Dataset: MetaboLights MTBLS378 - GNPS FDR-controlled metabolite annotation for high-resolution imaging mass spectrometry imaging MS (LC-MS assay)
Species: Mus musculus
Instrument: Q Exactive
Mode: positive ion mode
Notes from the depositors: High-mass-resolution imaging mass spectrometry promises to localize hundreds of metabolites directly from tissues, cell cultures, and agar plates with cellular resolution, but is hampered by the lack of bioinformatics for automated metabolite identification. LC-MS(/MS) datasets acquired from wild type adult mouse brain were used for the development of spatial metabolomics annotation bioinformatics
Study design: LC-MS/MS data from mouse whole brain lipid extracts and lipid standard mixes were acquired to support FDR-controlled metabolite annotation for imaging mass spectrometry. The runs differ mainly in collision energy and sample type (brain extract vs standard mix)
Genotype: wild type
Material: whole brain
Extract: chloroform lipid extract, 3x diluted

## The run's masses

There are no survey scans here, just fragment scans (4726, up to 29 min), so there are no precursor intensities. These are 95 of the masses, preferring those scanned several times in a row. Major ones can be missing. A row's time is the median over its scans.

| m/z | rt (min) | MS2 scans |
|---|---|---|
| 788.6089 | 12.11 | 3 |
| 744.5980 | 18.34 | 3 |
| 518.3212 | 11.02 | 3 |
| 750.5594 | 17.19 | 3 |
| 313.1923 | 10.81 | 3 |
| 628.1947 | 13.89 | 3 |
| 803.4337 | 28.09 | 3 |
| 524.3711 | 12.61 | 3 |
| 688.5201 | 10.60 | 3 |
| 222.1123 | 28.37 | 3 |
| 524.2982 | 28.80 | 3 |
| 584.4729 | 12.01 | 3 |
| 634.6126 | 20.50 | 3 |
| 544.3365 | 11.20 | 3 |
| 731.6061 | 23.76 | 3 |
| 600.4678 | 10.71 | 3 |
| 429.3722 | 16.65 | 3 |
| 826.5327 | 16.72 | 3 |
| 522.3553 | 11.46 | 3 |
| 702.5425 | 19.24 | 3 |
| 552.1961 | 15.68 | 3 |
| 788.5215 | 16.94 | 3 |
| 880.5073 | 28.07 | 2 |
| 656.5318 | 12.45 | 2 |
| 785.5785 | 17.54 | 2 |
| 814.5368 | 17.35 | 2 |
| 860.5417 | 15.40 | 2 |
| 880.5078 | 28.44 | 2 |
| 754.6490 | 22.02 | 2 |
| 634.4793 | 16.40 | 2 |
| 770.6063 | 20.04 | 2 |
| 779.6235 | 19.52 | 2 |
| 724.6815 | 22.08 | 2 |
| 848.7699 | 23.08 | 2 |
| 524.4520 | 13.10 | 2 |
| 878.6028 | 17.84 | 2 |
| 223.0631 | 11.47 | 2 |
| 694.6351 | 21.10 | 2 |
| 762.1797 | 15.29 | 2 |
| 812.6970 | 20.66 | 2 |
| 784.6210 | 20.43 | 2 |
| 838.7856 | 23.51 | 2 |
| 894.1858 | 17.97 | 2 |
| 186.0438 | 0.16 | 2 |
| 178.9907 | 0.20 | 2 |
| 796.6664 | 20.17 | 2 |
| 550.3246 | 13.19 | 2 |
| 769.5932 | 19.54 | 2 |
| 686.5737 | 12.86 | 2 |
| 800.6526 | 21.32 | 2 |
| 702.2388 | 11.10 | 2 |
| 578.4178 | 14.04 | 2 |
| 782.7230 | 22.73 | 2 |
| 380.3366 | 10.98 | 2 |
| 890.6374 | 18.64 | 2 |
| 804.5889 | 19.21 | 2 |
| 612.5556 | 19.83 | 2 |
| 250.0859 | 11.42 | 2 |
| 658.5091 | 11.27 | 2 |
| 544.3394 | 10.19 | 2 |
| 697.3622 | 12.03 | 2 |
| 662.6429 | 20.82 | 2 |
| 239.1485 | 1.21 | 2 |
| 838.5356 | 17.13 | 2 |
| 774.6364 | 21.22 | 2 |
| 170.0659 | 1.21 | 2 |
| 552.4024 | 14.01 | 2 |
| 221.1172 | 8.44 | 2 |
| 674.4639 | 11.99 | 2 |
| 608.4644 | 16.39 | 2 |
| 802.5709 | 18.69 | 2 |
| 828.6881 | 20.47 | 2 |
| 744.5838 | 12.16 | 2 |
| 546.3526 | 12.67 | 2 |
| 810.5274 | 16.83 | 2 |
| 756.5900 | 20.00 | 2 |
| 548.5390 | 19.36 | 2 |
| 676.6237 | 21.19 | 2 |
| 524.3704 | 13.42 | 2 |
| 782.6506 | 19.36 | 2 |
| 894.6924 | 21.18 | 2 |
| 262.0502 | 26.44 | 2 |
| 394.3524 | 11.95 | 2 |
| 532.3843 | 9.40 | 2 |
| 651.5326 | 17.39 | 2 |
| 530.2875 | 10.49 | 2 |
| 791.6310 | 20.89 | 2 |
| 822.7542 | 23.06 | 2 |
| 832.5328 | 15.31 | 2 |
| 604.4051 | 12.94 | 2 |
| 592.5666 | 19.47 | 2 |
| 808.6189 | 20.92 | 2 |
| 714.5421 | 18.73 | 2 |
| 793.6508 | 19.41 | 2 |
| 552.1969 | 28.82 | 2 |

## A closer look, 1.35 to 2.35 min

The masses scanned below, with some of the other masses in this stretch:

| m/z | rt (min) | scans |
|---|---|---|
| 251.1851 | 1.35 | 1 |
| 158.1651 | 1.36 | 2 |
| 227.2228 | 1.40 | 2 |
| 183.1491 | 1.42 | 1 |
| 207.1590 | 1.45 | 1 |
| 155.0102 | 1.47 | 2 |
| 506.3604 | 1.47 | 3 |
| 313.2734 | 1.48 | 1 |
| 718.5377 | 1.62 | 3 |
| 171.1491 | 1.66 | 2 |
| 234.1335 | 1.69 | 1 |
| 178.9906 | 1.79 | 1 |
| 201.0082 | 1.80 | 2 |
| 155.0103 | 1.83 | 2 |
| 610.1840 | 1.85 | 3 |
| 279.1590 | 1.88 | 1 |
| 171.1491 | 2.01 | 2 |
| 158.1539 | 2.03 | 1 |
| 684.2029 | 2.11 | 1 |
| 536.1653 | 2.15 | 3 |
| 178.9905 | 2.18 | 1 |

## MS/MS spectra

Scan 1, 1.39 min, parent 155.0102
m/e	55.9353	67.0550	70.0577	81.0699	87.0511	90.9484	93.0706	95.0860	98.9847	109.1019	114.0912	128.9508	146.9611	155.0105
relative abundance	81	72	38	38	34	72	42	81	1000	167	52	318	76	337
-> Ion formula C3H8O5P+; adduct and structure open. Estimated probability 0.99.
Fragment ions: 98.9847 H4O4P+ (loss of C3H4O) | 155.0105 precursor

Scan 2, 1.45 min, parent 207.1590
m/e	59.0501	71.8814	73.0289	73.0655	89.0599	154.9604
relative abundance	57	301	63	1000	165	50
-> Ion C10H23O4+, likely [M+H]+ of C10H22O4; structure open. Estimated probability 0.94. Class: Organooxygen compounds.
Fragment ions: 59.0501 C3H7O+ (loss of C7H16O3) | 73.0289 C3H5O2+ | 73.0655 C4H9O+ (loss of C6H14O3) | 89.0599 C4H9O2+ (loss of C6H14O2)
Possible structures for C10H22O4 [M+H]+ (probability): COCC(C)OCC(C)OCC(C)O, p=23% | 3-[3-(3-methoxypropoxy)propoxy]propan-1-ol, COCCCOCCCOCCCO, p=5% | 1-[1-(2-methoxypropoxy)propan-2-yloxy]propan-2-ol, COC(C)COCC(C)OCC(C)O, p=3% | something else, p=69%

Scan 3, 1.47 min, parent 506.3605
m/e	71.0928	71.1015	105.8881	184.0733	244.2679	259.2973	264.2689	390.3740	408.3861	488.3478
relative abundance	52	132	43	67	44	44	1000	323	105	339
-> Probably CerP 26:1;O2, C26H52NO6P, as [M+H]+. A better scan would help confirm this. Estimated probability 0.75.
Fragment ions: 264.2689 C18H34N+ | 488.3478 C26H51NO5P+ (loss of H2O)

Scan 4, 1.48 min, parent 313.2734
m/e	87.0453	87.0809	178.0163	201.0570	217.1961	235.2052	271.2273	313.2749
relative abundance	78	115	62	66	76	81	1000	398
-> Ion formula C19H37O3+; adduct and structure open. Estimated probability 0.96.
Fragment ions: 87.0809 C5H11O+ | 217.1961 C16H25+ | 235.2052 C16H27O+ | 271.2273 C16H31O3+ (loss of C3H6) | 313.2749 precursor

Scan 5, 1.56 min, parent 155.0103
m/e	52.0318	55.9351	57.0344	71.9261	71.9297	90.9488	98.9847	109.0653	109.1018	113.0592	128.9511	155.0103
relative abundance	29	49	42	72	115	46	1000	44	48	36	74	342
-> Ion formula C3H8O5P+; adduct and structure open. Estimated probability 0.99.
Fragment ions: 57.0344 C3H5O+ (loss of H3PO4) | 98.9847 H4O4P+ (loss of C3H4O) | 155.0103 precursor

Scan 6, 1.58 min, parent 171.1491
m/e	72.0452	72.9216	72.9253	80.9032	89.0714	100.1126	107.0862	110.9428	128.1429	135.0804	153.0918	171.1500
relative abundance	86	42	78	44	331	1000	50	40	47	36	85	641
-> Ion C9H19N2O+, likely [M+H]+ of C9H18N2O; structure open. Estimated probability 0.91.
Fragment ions: 72.0452 C3H6NO+ (loss of C6H13N) | 89.0714 C3H9N2O+ (loss of C6H10) | 100.1126 C6H14N+ (loss of C3H5NO) | 107.0862 C8H11+ | 128.1429 C8H18N+ (loss of HNCO) | 171.1500 precursor
Possible structures for C9H18N2O [M+H]+ (probability): 1-Cyclohexyl-3-ethylurea, CCNC(=O)NC1CCCCC1, p=11% | 2-amino-N-cyclohexylpropanamide, CC(N)C(=O)NC1CCCCC1, p=7% | something else, p=82%

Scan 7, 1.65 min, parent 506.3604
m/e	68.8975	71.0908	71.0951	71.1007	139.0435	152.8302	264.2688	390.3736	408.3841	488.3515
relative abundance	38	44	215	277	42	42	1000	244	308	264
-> Lipid CerP 26:1;O2 (C26H52NO6P, [M+H]+); chains and positions are not fixed. Estimated probability 0.95.
Fragment ions: 264.2688 C18H34N+ | 408.3841 C26H50NO2+ (loss of H3PO4) | 488.3515 C26H51NO5P+ (loss of H2O)

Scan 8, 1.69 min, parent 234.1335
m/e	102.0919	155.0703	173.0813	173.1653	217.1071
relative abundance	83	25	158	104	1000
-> [M+NH4]+ of C10H16O5: Lactone G (AA-DEG), O=C1CCCCC(=O)OCCOCCO1, or an isomer much like it. Estimated probability 0.94.
Fragment ions: 173.0813 C8H13O4+ (loss of C2H7NO) | 217.1071 C10H17O5+ (loss of NH3)
Possible structures for C10H16O5 [M+NH4]+ (probability): Lactone G (AA-DEG), O=C1CCCCC(=O)OCCOCCO1, p=45% | something else, p=55%

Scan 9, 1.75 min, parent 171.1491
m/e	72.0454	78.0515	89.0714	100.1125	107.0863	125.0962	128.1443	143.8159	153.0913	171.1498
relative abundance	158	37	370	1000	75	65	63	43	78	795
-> Ion C9H19N2O+, likely [M+H]+ of C9H18N2O; structure open. Estimated probability 0.92.
Fragment ions: 89.0714 C3H9N2O+ (loss of C6H10) | 100.1125 C6H14N+ (loss of C3H5NO) | 107.0863 C8H11+ | 125.0962 C8H13O+ (loss of CH6N2) | 128.1443 C8H18N+ (loss of HNCO) | 171.1498 precursor
Possible structures for C9H18N2O [M+H]+ (probability): 1-Cyclohexyl-3-ethylurea, CCNC(=O)NC1CCCCC1, p=11% | 2-amino-N-cyclohexylpropanamide, CC(N)C(=O)NC1CCCCC1, p=7% | something else, p=82%

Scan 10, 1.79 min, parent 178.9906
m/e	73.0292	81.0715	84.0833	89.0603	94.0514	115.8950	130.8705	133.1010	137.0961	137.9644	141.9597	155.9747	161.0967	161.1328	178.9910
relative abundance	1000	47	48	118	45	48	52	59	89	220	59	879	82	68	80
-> No confident match or formula.

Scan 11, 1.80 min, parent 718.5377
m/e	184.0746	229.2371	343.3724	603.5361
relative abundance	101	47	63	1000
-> Ion formula C39H77NO8P+; adduct and structure open. Estimated probability 0.91.

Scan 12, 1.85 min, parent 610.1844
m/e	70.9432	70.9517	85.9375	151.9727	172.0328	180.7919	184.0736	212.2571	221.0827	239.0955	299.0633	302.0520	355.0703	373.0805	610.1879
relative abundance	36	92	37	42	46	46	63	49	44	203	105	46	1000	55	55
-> Reads as siloxane background ion. Estimated probability 0.95.

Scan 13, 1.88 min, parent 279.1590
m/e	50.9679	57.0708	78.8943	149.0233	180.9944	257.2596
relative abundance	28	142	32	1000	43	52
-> Ion C16H23O4+, likely [M+H]+ of C16H22O4; structure open. Estimated probability 0.98.
Fragment ions: 57.0708 C4H9+ | 149.0233 C8H5O3+ (loss of C8H18O)

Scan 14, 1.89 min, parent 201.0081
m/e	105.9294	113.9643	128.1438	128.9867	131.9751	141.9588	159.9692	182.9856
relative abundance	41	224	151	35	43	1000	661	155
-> Reads as inorganic or metal-containing ion. Estimated probability 0.80.

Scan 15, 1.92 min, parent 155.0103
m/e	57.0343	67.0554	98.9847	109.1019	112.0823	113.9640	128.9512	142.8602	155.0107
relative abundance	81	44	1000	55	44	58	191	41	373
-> Best ion formula, uncertain: C3H8O5P+. This spectrum alone may not be enough to confirm it. Estimated probability 0.83.
Fragment ions: 57.0343 C3H5O+ (loss of H3PO4) | 98.9847 H4O4P+ (loss of C3H4O) | 155.0107 precursor
Possible structures (probability): Glycerol 3-phosphate, O=P(O)(O)OCC(O)CO as [M+H-H2O]+, p=22% | hydroxyacetone phosphate, CC(=O)COP(=O)(O)O as [M+H]+, p=3% | something else, p=75%

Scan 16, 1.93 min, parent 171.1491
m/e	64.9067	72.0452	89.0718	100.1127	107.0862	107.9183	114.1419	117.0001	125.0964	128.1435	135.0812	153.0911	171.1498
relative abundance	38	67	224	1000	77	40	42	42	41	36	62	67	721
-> Ion C9H19N2O+, likely [M+H]+ of C9H18N2O; structure open. Estimated probability 0.89.
Fragment ions: 72.0452 C3H6NO+ (loss of C6H13N) | 89.0718 C3H9N2O+ (loss of C6H10) | 100.1127 C6H14N+ (loss of C3H5NO) | 107.0862 C8H11+ | 125.0964 C8H13O+ (loss of CH6N2) | 171.1498 precursor
Possible structures for C9H18N2O [M+H]+ (probability): 3-amino-N-cyclohexylpropanamide, NCCC(=O)NC1CCCCC1, p=4% | 1-Cyclohexyl-3-ethylurea, CCNC(=O)NC1CCCCC1, p=4% | 2-amino-N-cyclohexylpropanamide, CC(N)C(=O)NC1CCCCC1, p=3% | something else, p=89%

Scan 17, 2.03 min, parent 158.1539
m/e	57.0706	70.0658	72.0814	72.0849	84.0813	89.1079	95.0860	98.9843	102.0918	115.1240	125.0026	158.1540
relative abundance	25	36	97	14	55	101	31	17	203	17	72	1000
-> Ion C9H20NO+, likely [M+H]+ of C9H19NO; structure open. Estimated probability 0.96.
Fragment ions: 57.0706 C4H9+ (loss of C5H11NO) | 70.0658 C4H8N+ (loss of C5H12O) | 72.0814 C4H10N+ (loss of C5H10O) | 84.0813 C5H10N+ (loss of C4H10O) | 95.0860 C7H11+ | 102.0918 C5H12NO+ (loss of C4H8) | 158.1540 precursor

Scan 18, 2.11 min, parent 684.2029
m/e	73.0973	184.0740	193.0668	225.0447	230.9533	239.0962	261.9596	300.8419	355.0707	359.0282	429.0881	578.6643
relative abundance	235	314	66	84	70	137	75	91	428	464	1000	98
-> Reads as siloxane background ion. Estimated probability 0.95.

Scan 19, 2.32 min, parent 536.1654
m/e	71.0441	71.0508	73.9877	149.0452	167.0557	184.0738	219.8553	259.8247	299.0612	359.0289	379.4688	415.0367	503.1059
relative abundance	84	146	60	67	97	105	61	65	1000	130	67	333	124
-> Reads as siloxane background ion. Estimated probability 0.95.

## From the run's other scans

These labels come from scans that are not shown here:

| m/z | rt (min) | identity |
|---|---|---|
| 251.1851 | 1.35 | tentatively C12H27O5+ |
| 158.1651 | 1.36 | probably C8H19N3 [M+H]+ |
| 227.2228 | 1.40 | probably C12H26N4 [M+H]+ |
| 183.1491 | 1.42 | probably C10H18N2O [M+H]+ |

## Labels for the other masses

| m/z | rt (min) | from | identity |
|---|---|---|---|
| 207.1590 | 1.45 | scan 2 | probably C10H22O4 [M+H]+ |
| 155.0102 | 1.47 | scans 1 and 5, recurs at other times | C3H8O5P+ (perhaps background, or a peak's tail) |
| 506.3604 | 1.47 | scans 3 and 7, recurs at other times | likely CerP 26:1;O2, C26H52NO6P [M+H]+, often an added standard (perhaps background, or a peak's tail) |
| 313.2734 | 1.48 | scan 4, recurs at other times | C19H37O3+ (perhaps background, or a peak's tail) |
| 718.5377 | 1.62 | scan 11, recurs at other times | C39H77NO8P+ (perhaps background, or a peak's tail) |
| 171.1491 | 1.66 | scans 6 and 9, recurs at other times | probably C9H18N2O [M+H]+ (perhaps background, or a peak's tail) |
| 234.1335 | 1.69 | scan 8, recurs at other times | Lactone G (AA-DEG) or an isomer, C10H16O5 [M+NH4]+, usually a lab contaminant (perhaps background, or a peak's tail) |
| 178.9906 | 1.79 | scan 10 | no label |
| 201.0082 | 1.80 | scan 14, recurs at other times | probably an inorganic or metal-containing ion (perhaps background, or a peak's tail) |
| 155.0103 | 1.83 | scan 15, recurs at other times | tentatively C3H8O5P+ (perhaps background, or a peak's tail) |
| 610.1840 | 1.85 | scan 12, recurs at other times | probably a siloxane background ion (perhaps background, or a peak's tail) |
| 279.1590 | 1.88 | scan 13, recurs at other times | probably C16H22O4 [M+H]+ (perhaps background, or a peak's tail) |
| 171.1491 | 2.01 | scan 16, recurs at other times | probably C9H18N2O [M+H]+ (perhaps background, or a peak's tail) |
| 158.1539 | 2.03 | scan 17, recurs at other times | probably C9H19NO [M+H]+ (perhaps background, or a peak's tail) |
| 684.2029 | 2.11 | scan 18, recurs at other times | probably a siloxane background ion (perhaps background, or a peak's tail) |
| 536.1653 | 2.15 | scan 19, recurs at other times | probably a siloxane background ion (perhaps background, or a peak's tail) |
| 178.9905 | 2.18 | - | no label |